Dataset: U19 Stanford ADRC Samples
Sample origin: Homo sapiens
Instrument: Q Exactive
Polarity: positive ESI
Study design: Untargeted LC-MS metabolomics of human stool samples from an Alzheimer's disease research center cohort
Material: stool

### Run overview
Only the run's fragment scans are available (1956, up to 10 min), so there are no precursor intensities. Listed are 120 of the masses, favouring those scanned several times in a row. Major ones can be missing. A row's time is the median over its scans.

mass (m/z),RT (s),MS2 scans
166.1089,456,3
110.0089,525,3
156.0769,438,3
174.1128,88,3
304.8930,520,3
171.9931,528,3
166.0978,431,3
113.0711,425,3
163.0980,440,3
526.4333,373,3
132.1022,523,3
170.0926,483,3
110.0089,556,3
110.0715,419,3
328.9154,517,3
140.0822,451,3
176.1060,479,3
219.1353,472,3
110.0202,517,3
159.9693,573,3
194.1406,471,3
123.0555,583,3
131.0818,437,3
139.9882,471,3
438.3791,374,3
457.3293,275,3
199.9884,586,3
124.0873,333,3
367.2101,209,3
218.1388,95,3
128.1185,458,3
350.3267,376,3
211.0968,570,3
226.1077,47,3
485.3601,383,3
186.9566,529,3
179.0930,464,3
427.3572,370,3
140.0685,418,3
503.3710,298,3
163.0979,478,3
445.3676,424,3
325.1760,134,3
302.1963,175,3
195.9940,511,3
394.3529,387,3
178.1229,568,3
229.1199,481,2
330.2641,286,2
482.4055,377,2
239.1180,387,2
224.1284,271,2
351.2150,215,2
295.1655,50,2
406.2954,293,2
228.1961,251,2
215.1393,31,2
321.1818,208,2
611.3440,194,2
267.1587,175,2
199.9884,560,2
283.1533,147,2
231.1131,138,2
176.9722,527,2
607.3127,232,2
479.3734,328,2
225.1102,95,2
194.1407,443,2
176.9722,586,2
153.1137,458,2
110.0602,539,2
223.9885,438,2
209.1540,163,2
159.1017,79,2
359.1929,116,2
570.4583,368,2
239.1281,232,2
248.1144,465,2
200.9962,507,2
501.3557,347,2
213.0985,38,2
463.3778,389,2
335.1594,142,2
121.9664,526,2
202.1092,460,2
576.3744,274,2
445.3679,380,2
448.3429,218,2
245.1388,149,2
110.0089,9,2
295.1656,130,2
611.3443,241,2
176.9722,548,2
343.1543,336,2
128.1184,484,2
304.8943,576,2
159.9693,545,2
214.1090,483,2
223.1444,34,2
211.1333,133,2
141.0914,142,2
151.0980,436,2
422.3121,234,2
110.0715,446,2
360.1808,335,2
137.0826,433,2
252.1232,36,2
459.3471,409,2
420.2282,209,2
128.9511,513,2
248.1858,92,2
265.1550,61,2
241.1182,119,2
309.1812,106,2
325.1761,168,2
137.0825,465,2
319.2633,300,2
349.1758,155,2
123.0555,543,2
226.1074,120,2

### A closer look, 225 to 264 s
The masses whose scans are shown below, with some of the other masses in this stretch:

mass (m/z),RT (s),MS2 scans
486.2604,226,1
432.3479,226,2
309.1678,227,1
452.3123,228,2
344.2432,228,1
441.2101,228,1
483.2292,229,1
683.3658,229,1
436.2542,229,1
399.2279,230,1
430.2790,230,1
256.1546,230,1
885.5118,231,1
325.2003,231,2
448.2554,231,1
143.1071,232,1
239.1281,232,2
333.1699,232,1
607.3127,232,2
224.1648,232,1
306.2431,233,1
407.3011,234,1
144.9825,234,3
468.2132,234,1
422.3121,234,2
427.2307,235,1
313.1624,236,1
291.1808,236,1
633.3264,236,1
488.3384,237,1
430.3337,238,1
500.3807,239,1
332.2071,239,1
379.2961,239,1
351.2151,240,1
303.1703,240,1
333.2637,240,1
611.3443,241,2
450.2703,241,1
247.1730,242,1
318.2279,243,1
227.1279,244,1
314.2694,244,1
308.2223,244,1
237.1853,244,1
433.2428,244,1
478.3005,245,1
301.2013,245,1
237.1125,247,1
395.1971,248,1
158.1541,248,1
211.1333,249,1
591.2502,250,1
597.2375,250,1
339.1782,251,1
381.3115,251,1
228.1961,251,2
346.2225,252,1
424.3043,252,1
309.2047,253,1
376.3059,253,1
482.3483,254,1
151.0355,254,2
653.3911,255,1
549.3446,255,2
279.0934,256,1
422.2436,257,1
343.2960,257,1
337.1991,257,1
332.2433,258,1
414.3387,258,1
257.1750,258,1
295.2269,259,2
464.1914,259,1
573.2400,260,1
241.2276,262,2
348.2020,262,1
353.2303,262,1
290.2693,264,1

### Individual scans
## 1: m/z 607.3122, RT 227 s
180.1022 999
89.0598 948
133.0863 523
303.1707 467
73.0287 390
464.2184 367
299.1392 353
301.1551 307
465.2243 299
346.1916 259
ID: Ion formula probably C33H43N4O7+.
Peaks:
- 464.2184: C26H30N3O5+ loss of C7H13NO2
- 346.1916: C22H24N3O+
- 303.1707: C17H23N2O3+
- 301.1551: C17H21N2O3+
- 299.1392: C17H19N2O3+
- 180.1022: C10H14NO2+
- 73.0287: C3H5O2+

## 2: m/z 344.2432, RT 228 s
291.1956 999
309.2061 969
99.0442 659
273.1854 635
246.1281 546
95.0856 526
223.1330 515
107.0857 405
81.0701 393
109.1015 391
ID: Likely formula C18H30O5 ([M+NH4]+, ion C18H34NO5+).
Peaks:
- 309.2061: C18H29O4+ loss of H2O + NH3
- 291.1956: C18H27O3+ loss of 2 H2O + NH3
- 273.1854: C18H25O2+
- 109.1015: C8H13+
- 107.0857: C8H11+
- 99.0442: C5H7O2+
- 95.0856: C7H11+
- 81.0701: C6H9+

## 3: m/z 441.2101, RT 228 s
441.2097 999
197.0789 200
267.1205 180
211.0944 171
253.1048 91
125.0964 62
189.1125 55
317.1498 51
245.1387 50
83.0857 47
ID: Ion formula probably C20H34NaO9+.
Peaks:
- 441.2097: precursor
- 267.1205: C12H20NaO5+ loss of C8H14O4
- 253.1048: C11H18NaO5+ loss of C9H16O4
- 245.1387: C12H21O5+ loss of C8H13NaO4
- 211.0944: C9H16NaO4+
- 197.0789: C8H14NaO4+
- 189.1125: C9H17O4+
- 125.0964: C8H13O+
- 83.0857: C6H11+

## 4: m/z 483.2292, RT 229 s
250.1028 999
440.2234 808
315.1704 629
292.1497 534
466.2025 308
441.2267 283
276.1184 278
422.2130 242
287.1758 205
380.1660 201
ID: [M+H]+ of C27H31FN2O5; best candidate, uncertain: CC(C)c1c(C(N)=O)c(-c2ccccc2)c(-c2ccc(F)cc2)n1CCC(O)CC(O)CC(=O)O.
Peaks:
- 466.2025: C27H29FNO5+ loss of NH3
- 440.2234: C26H31FNO4+ loss of HNCO
- 422.2130: C26H29FNO3+ loss of CH3NO2
- 315.1704: C18H23N2O3+ loss of C9H9FO2
- 292.1497: C20H19FN+ loss of C7H13NO5
- 287.1758: C17H23N2O2+ loss of C10H9FO3
- 276.1184: C19H15FN+
- 250.1028: C17H13FN+
Chance of each structure:
- CC(C)c1c(C(N)=O)c(-c2ccccc2)c(-c2ccc(F)cc2)n1CCC(O)CC(O)CC(=O)O as [M+H]+: 0.69
- CC(C)n1c(CCC(O)CC(O)CC(=O)O)c(-c2ccc(F)cc2)c(-c2ccccc2)c1C(N)=O as [M+H]+: 0.04
- CC(C)c1c(C(=O)O)c(-c2ccccc2)c(-c2ccc(F)cc2)n1CCC1CC(O)CC(=O)O1 as [M+NH4]+: 0.04
- other: 0.23

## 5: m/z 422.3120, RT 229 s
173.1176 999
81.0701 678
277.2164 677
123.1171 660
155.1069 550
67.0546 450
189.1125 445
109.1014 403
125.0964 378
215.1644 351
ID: Probably MG 18:1;O3, C21H40O7, as [M+NH4]+.
Peaks:
- 277.2164: C18H29O2+
- 215.1644: C12H23O3+
- 189.1125: C9H17O4+
- 173.1176: C9H17O3+
- 155.1069: C9H15O2+
- 125.0964: C8H13O+
- 123.1171: C9H15+
- 109.1014: C8H13+
- 81.0701: C6H9+
- 67.0546: C5H7+

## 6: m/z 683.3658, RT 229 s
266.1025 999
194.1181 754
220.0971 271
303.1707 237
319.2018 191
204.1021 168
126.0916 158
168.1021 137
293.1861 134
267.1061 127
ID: Fragments with one fitting formula: 126.0916 C7H12NO+. Ranked ion formulas (unconfirmed): C36H51N4O9+, score 0.12.

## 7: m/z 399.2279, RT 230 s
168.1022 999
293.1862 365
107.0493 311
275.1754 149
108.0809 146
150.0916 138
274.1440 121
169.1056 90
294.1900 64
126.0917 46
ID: Likely formula C23H30N2O4 ([M+H]+, ion C23H31N2O4+).
Peaks:
- 293.1862: C16H25N2O3+ loss of C7H6O
- 275.1754: C16H23N2O2+ loss of C7H8O2
- 274.1440: C16H20NO3+ loss of C7H11NO
- 168.1022: C9H14NO2+
- 150.0916: C9H12NO+
- 126.0917: C7H12NO+
- 108.0809: C7H10N+
- 107.0493: C7H7O+

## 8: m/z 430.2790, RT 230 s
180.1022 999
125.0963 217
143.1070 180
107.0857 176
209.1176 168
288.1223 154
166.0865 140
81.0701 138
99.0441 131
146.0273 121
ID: Ion formula probably C22H40NO7+. This scan alone may not settle the call.
Peaks:
- 209.1176: C12H17O3+
- 180.1022: C10H14NO2+
- 166.0865: C9H12NO2+
- 143.1070: C8H15O2+
- 125.0963: C8H13O+
- 107.0857: C8H11+
- 99.0441: C5H7O2+
- 81.0701: C6H9+

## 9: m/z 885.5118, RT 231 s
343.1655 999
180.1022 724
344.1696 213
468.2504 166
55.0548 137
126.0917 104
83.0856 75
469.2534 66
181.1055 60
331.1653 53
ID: Fragments with one fitting formula: 126.0917 C7H12NO+, 83.0856 C6H11+, 55.0548 C4H7+.

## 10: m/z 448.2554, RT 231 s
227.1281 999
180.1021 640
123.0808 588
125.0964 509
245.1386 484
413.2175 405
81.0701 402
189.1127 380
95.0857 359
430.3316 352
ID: Ion formula probably C21H38NO9+.
Peaks:
- 413.2175: C21H33O8+ loss of H2O + NH3
- 245.1386: C12H21O5+
- 227.1281: C12H19O4+
- 189.1127: C9H17O4+
- 180.1021: C10H14NO2+
- 125.0964: C8H13O+
- 123.0808: C8H11O+
- 95.0857: C7H11+
- 81.0701: C6H9+

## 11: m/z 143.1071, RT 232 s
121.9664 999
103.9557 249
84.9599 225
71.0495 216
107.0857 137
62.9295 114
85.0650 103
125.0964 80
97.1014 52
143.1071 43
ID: Ion formula C8H15O2+; adduct and structure open. Much of the strong signal is not assigned to this ion.

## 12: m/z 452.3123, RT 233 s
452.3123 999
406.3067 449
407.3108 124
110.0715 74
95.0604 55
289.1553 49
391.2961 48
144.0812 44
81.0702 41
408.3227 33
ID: Likely formula C24H41N3O5 ([M+H]+, ion C24H42N3O5+).
Peaks:
- 452.3123: precursor
- 408.3227: C23H42N3O3+ loss of CO2
- 406.3067: C23H40N3O3+ loss of CH2O2
- 391.2961: C23H39N2O3+ loss of CH3NO2
- 144.0812: C10H10N+
- 110.0715: C5H8N3+
- 95.0604: C5H7N2+
- 81.0702: C6H9+
Chance of each structure for C24H41N3O5 [M+H]+:
- O=C(O)CCCCCCCCCCCCCCCCC(=O)NC(Cc1cnc[nH]1)C(=O)O (in silico): 0.17
- other: 0.83

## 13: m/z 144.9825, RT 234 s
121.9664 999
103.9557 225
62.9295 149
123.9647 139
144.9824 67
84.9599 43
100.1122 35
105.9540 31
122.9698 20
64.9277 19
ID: Likely inorganic or metal-containing ion.

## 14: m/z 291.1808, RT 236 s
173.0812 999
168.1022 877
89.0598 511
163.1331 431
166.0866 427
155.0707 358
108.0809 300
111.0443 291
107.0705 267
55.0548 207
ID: Ion formula probably C14H27O6+. This ion alone may not settle the call.
Peaks:
- 173.0812: C8H13O4+ loss of C6H14O2
- 163.1331: C8H19O3+ loss of C6H8O3
- 155.0707: C8H11O3+
- 111.0443: C6H7O2+
- 107.0705: C4H11O3+ loss of C10H16O3
- 89.0598: C4H9O2+
- 55.0548: C4H7+

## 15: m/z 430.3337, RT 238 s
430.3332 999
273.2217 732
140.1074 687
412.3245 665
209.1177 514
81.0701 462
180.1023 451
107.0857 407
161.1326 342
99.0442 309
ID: Precursor loses H2O to 412.3245. Ranked ion formulas (unconfirmed): C24H48NO3S+, score 0.83. If right, neutral C24H47NO3S, [M+H]+. Under C24H48NO3S+: assigned ions: 412.3245 C24H46NO2S+, 209.1177 C12H17O3+, 180.1023 C10H14NO2+, 161.1326 C12H17+, 140.1074 C8H14NO+, 107.0857 C8H11+, 99.0442 C5H7O2+, 81.0701 C6H9+.

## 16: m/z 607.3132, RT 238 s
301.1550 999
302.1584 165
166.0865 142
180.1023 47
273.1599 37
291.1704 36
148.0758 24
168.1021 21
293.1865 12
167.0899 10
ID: Ion formula probably C33H43N4O7+.
Peaks:
- 301.1550: C17H21N2O3+
- 180.1023: C10H14NO2+
- 166.0865: C9H12NO2+

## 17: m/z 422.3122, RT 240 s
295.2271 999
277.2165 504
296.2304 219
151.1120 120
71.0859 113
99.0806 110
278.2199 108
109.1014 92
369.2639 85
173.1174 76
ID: Probably MG 18:1;O3, C21H40O7, as [M+NH4]+.
Peaks:
- 369.2639: C21H37O5+ loss of 2 H2O + NH3
- 295.2271: C18H31O3+
- 277.2165: C18H29O2+
- 173.1174: C9H17O3+
- 151.1120: C10H15O+
- 109.1014: C8H13+
- 99.0806: C6H11O+
- 71.0859: C5H11+

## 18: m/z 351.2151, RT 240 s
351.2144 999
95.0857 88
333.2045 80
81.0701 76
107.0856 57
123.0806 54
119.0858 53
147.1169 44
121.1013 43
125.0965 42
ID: Precursor loses H2O to 333.2045. Fragments with one fitting formula: 147.1169 C11H15+, 125.0965 C8H13O+, 123.0806 C8H11O+, 121.1013 C9H13+, 119.0858 C9H11+, 107.0856 C8H11+, 95.0857 C7H11+, 81.0701 C6H9+.

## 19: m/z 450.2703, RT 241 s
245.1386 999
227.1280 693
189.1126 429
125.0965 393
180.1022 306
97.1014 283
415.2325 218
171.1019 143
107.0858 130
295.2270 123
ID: Ion formula C21H40NO9+; adduct and structure open.
Peaks:
- 415.2325: C21H35O8+ loss of H2O + NH3
- 295.2270: C18H31O3+ loss of C3H9NO6
- 245.1386: C12H21O5+
- 227.1280: C12H19O4+
- 189.1126: C9H17O4+
- 180.1022: C10H14NO2+
- 171.1019: C9H15O3+
- 125.0965: C8H13O+
- 107.0858: C8H11+
- 97.1014: C7H13+

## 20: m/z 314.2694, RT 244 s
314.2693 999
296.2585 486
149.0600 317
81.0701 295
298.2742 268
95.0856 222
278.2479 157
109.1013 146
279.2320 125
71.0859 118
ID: Ion formula C18H36NO3+; adduct and structure open.
Peaks:
- 314.2693: precursor
- 296.2585: C18H34NO2+ loss of H2O
- 279.2320: C18H31O2+ loss of H2O + NH3
- 278.2479: C18H32NO+ loss of 2 H2O
- 109.1013: C8H13+
- 95.0856: C7H11+
- 81.0701: C6H9+
- 71.0859: C5H11+

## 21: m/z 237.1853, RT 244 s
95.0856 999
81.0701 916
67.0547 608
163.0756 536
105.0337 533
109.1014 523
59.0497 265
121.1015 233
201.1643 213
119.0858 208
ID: Formula only (level 4): ion C15H25O2+; adduct uncertain.
Peaks:
- 201.1643: C15H21+ loss of 2 H2O
- 121.1015: C9H13+ loss of C6H12O2
- 119.0858: C9H11+ loss of C6H14O2
- 109.1014: C8H13+ loss of C7H12O2
- 105.0337: C7H5O+
- 95.0856: C7H11+ loss of C8H14O2
- 81.0701: C6H9+ loss of C9H16O2
- 67.0547: C5H7+ loss of C10H18O2
- 59.0497: C3H7O+ loss of C12H18O

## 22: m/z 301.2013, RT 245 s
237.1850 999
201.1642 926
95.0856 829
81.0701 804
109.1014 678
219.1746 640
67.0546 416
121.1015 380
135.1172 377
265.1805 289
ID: Likely formula C16H28O5 ([M+H]+, ion C16H29O5+).
Peaks:
- 265.1805: C16H25O3+ loss of 2 H2O
- 237.1850: C15H25O2+ loss of CH2O2 + H2O
- 219.1746: C15H23O+
- 201.1642: C15H21+
- 135.1172: C10H15+ loss of C6H14O5
- 121.1015: C9H13+ loss of C7H16O5
- 109.1014: C8H13+ loss of C8H16O5
- 95.0856: C7H11+
- 81.0701: C6H9+
- 67.0546: C5H7+
Chance of each structure for C16H28O5 [M+H]+:
- O=C(O)CCCCCCCC(=O)CCCCCCC(=O)O (in silico): 0.11
- other: 0.89

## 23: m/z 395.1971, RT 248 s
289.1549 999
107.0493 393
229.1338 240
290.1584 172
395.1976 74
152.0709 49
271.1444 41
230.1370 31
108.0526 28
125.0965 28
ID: Likely formula C23H26N2O4 ([M+H]+, ion C23H27N2O4+).
Peaks:
- 395.1976: precursor
- 289.1549: C16H21N2O3+ loss of C7H6O
- 271.1444: C16H19N2O2+ loss of C7H8O2
- 229.1338: C14H17N2O+ loss of C9H10O3
- 152.0709: C8H10NO2+
- 107.0493: C7H7O+

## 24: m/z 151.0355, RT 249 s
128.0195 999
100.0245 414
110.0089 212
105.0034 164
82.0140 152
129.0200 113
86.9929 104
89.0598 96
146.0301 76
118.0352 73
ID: Likely magnesium adduct ion: MgC5H7N2O2+.

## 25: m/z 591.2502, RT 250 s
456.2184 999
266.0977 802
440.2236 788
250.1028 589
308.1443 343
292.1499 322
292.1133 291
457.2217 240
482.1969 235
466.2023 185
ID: Likely formula C33H35FN2O7 ([M+H]+, ion C33H36FN2O7+).
Peaks:
- 292.1499: C20H19FN+
- 250.1028: C17H13FN+

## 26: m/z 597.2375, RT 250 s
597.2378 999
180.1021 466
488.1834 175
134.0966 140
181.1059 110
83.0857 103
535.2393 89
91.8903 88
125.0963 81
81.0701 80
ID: [M+Na]+ of C33H35FN2O6, probably para-Hydroxyatorvastatin, CC(C)c1c(C(=O)Nc2ccc(O)cc2)c(-c2ccccc2)c(-c2ccc(F)cc2)n1CCC(O)CC(O)CC(=O)O. Class: Pyrroles. This ion alone may not settle the call.
Peaks:
- 597.2378: precursor
- 535.2393: C32H33FN2NaO3+ loss of CH2O3
- 180.1021: C10H14NO2+
- 134.0966: C9H12N+
- 125.0963: C8H13O+
- 83.0857: C6H11+
- 81.0701: C6H9+

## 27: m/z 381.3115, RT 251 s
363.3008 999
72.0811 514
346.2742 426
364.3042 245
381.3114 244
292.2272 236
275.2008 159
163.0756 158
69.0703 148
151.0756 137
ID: Likely formula C22H40N2O3 ([M+H]+, ion C22H41N2O3+).
Peaks:
- 381.3114: precursor
- 363.3008: C22H39N2O2+ loss of H2O
- 346.2742: C22H36NO2+ loss of H2O + NH3
- 292.2272: C18H30NO2+ loss of C4H11NO
- 163.0756: C10H11O2+
- 151.0756: C9H11O2+
- 72.0811: C4H10N+
- 69.0703: C5H9+

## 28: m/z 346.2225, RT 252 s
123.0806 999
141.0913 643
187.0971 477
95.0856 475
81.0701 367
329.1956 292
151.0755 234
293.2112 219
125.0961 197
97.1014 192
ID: Ion formula C17H32NO6+; adduct and structure open.
Peaks:
- 329.1956: C17H29O6+ loss of NH3
- 187.0971: C9H15O4+ loss of C8H17NO2
- 151.0755: C9H11O2+
- 141.0913: C8H13O2+
- 125.0961: C8H13O+
- 123.0806: C8H11O+
- 97.1014: C7H13+
- 95.0856: C7H11+
- 81.0701: C6H9+

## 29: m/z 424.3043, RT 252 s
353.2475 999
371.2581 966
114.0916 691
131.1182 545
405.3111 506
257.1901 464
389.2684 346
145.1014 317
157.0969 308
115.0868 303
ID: Precursor loses H2O + NH3 to 389.2684. Fragments with one fitting formula: 145.1014 C11H13+, 131.1182 C6H15N2O+, 115.0868 C5H11N2O+, 114.0916 C6H12NO+.

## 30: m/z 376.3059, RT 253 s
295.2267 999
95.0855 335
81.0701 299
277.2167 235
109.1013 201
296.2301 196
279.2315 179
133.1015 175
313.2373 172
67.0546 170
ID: Likely formula C20H38O5 ([M+NH4]+, ion C20H42NO5+). Class: Fatty Acyls.
Peaks:
- 313.2373: C18H33O4+
- 295.2267: C18H31O3+
- 279.2315: C18H31O2+
- 277.2167: C18H29O2+
- 133.1015: C10H13+
- 109.1013: C8H13+
- 95.0855: C7H11+
- 81.0701: C6H9+
- 67.0546: C5H7+

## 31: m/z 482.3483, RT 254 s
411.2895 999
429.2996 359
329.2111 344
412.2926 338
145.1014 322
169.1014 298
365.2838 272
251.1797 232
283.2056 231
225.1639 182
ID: Likely formula C27H44O6 ([M+NH4]+, ion C27H48NO6+).
Peaks:
- 429.2996: C27H41O4+ loss of 2 H2O + NH3
- 411.2895: C27H39O3+
- 365.2838: C26H37O+
- 251.1797: C19H23+
- 225.1639: C17H21+
- 169.1014: C13H13+
- 145.1014: C11H13+
Chance of each structure for C27H44O6 [M+NH4]+:
- Ecdysone, CC(C(O)CCC(C)(C)O)C1CCC2(O)C3=CC(=O)C4CC(O)C(O)CC4(C)C3CCC12C: 0.15
- Ponasterone A, CC(C)CCC(O)C(C)(O)C1CCC2(O)C3=CC(=O)C4CC(O)C(O)CC4(C)C3CCC12C: 0.08
- CC(=CCCC(C)C1CCC2C3C(O)CC4CC(O)CC(O)C4(C)C3CC(O)C12C)C(=O)O: 0.03
- other: 0.74

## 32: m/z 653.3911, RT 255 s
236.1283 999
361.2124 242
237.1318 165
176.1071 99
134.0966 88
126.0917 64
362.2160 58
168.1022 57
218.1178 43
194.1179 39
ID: Fragments with one fitting formula: 134.0966 C9H12N+, 126.0917 C7H12NO+. Ranked ion formulas (unconfirmed): C36H53N4O7+, score 0.09.

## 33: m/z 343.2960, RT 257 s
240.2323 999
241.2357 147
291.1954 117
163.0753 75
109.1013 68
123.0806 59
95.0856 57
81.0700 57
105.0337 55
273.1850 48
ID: Ion formula C19H39N2O3+; adduct and structure open.
Peaks:
- 240.2323: C15H30NO+ loss of C4H9NO2
- 163.0753: C10H11O2+
- 123.0806: C8H11O+
- 109.1013: C8H13+
- 105.0337: C7H5O+
- 95.0856: C7H11+
- 81.0700: C6H9+

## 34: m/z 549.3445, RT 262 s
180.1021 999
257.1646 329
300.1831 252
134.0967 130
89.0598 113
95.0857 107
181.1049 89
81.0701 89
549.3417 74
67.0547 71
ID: Fragments with one fitting formula: 134.0967 C9H12N+, 95.0857 C7H11+, 89.0598 C4H9O2+, 81.0701 C6H9+, 67.0547 C5H7+.

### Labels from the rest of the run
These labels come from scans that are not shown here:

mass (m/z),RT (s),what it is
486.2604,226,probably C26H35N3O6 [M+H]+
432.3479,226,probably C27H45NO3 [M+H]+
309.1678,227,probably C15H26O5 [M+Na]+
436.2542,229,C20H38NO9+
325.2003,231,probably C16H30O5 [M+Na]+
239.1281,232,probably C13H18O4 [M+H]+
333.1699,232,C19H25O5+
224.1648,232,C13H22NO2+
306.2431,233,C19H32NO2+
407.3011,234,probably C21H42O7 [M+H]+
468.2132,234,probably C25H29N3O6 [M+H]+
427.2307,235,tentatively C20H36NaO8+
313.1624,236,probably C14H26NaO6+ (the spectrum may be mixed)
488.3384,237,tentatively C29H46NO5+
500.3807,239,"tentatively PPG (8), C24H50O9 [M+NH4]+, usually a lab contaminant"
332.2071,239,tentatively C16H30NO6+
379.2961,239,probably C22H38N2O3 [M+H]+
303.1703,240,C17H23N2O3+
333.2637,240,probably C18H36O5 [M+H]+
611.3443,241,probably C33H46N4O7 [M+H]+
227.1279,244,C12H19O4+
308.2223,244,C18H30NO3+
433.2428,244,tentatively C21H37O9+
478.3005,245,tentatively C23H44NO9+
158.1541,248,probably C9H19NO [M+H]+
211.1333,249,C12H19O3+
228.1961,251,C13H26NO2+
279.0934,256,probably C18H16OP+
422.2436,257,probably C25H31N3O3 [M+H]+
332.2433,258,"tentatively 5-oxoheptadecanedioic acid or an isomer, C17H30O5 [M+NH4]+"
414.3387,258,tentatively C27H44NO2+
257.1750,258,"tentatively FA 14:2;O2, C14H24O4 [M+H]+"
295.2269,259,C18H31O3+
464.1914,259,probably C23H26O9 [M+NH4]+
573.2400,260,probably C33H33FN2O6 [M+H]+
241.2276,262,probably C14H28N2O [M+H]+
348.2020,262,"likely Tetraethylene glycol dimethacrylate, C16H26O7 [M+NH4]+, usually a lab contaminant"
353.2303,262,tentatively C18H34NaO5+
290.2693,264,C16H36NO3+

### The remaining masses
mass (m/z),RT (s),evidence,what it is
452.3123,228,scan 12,probably C24H41N3O5 [M+H]+
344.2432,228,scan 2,probably C18H30O5 [M+NH4]+
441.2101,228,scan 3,tentatively C20H34NaO9+
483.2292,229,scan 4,"tentatively CC(C)c1c(C(N)=O)c(-c2ccccc2)c(-c2ccc(F)cc2)n1CCC(O)CC(O)CC(=O)O, C27H31FN2O5 [M+H]+"
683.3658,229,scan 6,no label
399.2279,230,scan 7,probably C23H30N2O4 [M+H]+
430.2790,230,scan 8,tentatively C22H40NO7+
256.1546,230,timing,probably [M+NH4]+ of the molecule that gives 239.1281 (C13H18O4)
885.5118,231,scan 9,no label
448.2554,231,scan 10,tentatively C21H38NO9+
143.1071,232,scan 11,probably C8H15O2+ (the spectrum may be mixed)
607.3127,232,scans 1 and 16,tentatively C33H43N4O7+
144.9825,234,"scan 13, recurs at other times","probably an inorganic or metal-containing ion (perhaps background, or a peak's tail)"
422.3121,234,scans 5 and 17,"likely MG 18:1;O3, C21H40O7 [M+NH4]+"
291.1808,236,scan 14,tentatively C14H27O6+
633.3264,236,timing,probably [M+Na]+ of the molecule that gives 611.3443 (C33H46N4O7)
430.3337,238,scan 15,no label
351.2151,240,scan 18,no label
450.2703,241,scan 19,C21H40NO9+
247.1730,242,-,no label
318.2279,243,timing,probably [M+NH4]+ of the molecule that gives 301.2013 (C16H28O5)
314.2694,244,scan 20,C18H36NO3+
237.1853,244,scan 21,C15H25O2+
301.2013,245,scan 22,probably C16H28O5 [M+H]+
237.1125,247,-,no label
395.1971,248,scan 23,probably C23H26N2O4 [M+H]+
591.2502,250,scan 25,probably C33H35FN2O7 [M+H]+
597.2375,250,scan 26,"likely para-Hydroxyatorvastatin, C33H35FN2O6 [M+Na]+"
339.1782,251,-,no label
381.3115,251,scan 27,probably C22H40N2O3 [M+H]+
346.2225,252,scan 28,C17H32NO6+
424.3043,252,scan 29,no label
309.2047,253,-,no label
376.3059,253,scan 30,probably C20H38O5 [M+NH4]+
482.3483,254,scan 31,probably C27H44O6 [M+NH4]+
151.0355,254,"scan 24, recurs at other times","probably a magnesium adduct ion (perhaps background, or a peak's tail)"
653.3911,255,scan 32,no label
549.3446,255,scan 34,no label
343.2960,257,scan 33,C19H39N2O3+
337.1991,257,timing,probably [M+Na]+ of the molecule that gives 332.2433 (tentatively 5-oxoheptadecanedioic acid or an isomer)

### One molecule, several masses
- At 232 s, 2 masses probably come from one molecule, C13H18O4: 239.1281 [M+H]+ and 256.1546 [M+NH4]+.
- At 241 s, 2 masses probably come from one molecule, C33H46N4O7: 611.3443 [M+H]+ and 633.3264 [M+Na]+.
- At 245 s, 2 masses probably come from one molecule, C16H28O5: 301.2013 [M+H]+ and 318.2279 [M+NH4]+.
- At 258 s, 2 masses probably come from one molecule, tentatively 5-oxoheptadecanedioic acid or an isomer (C17H30O5): 332.2433 [M+NH4]+ and 337.1991 [M+Na]+.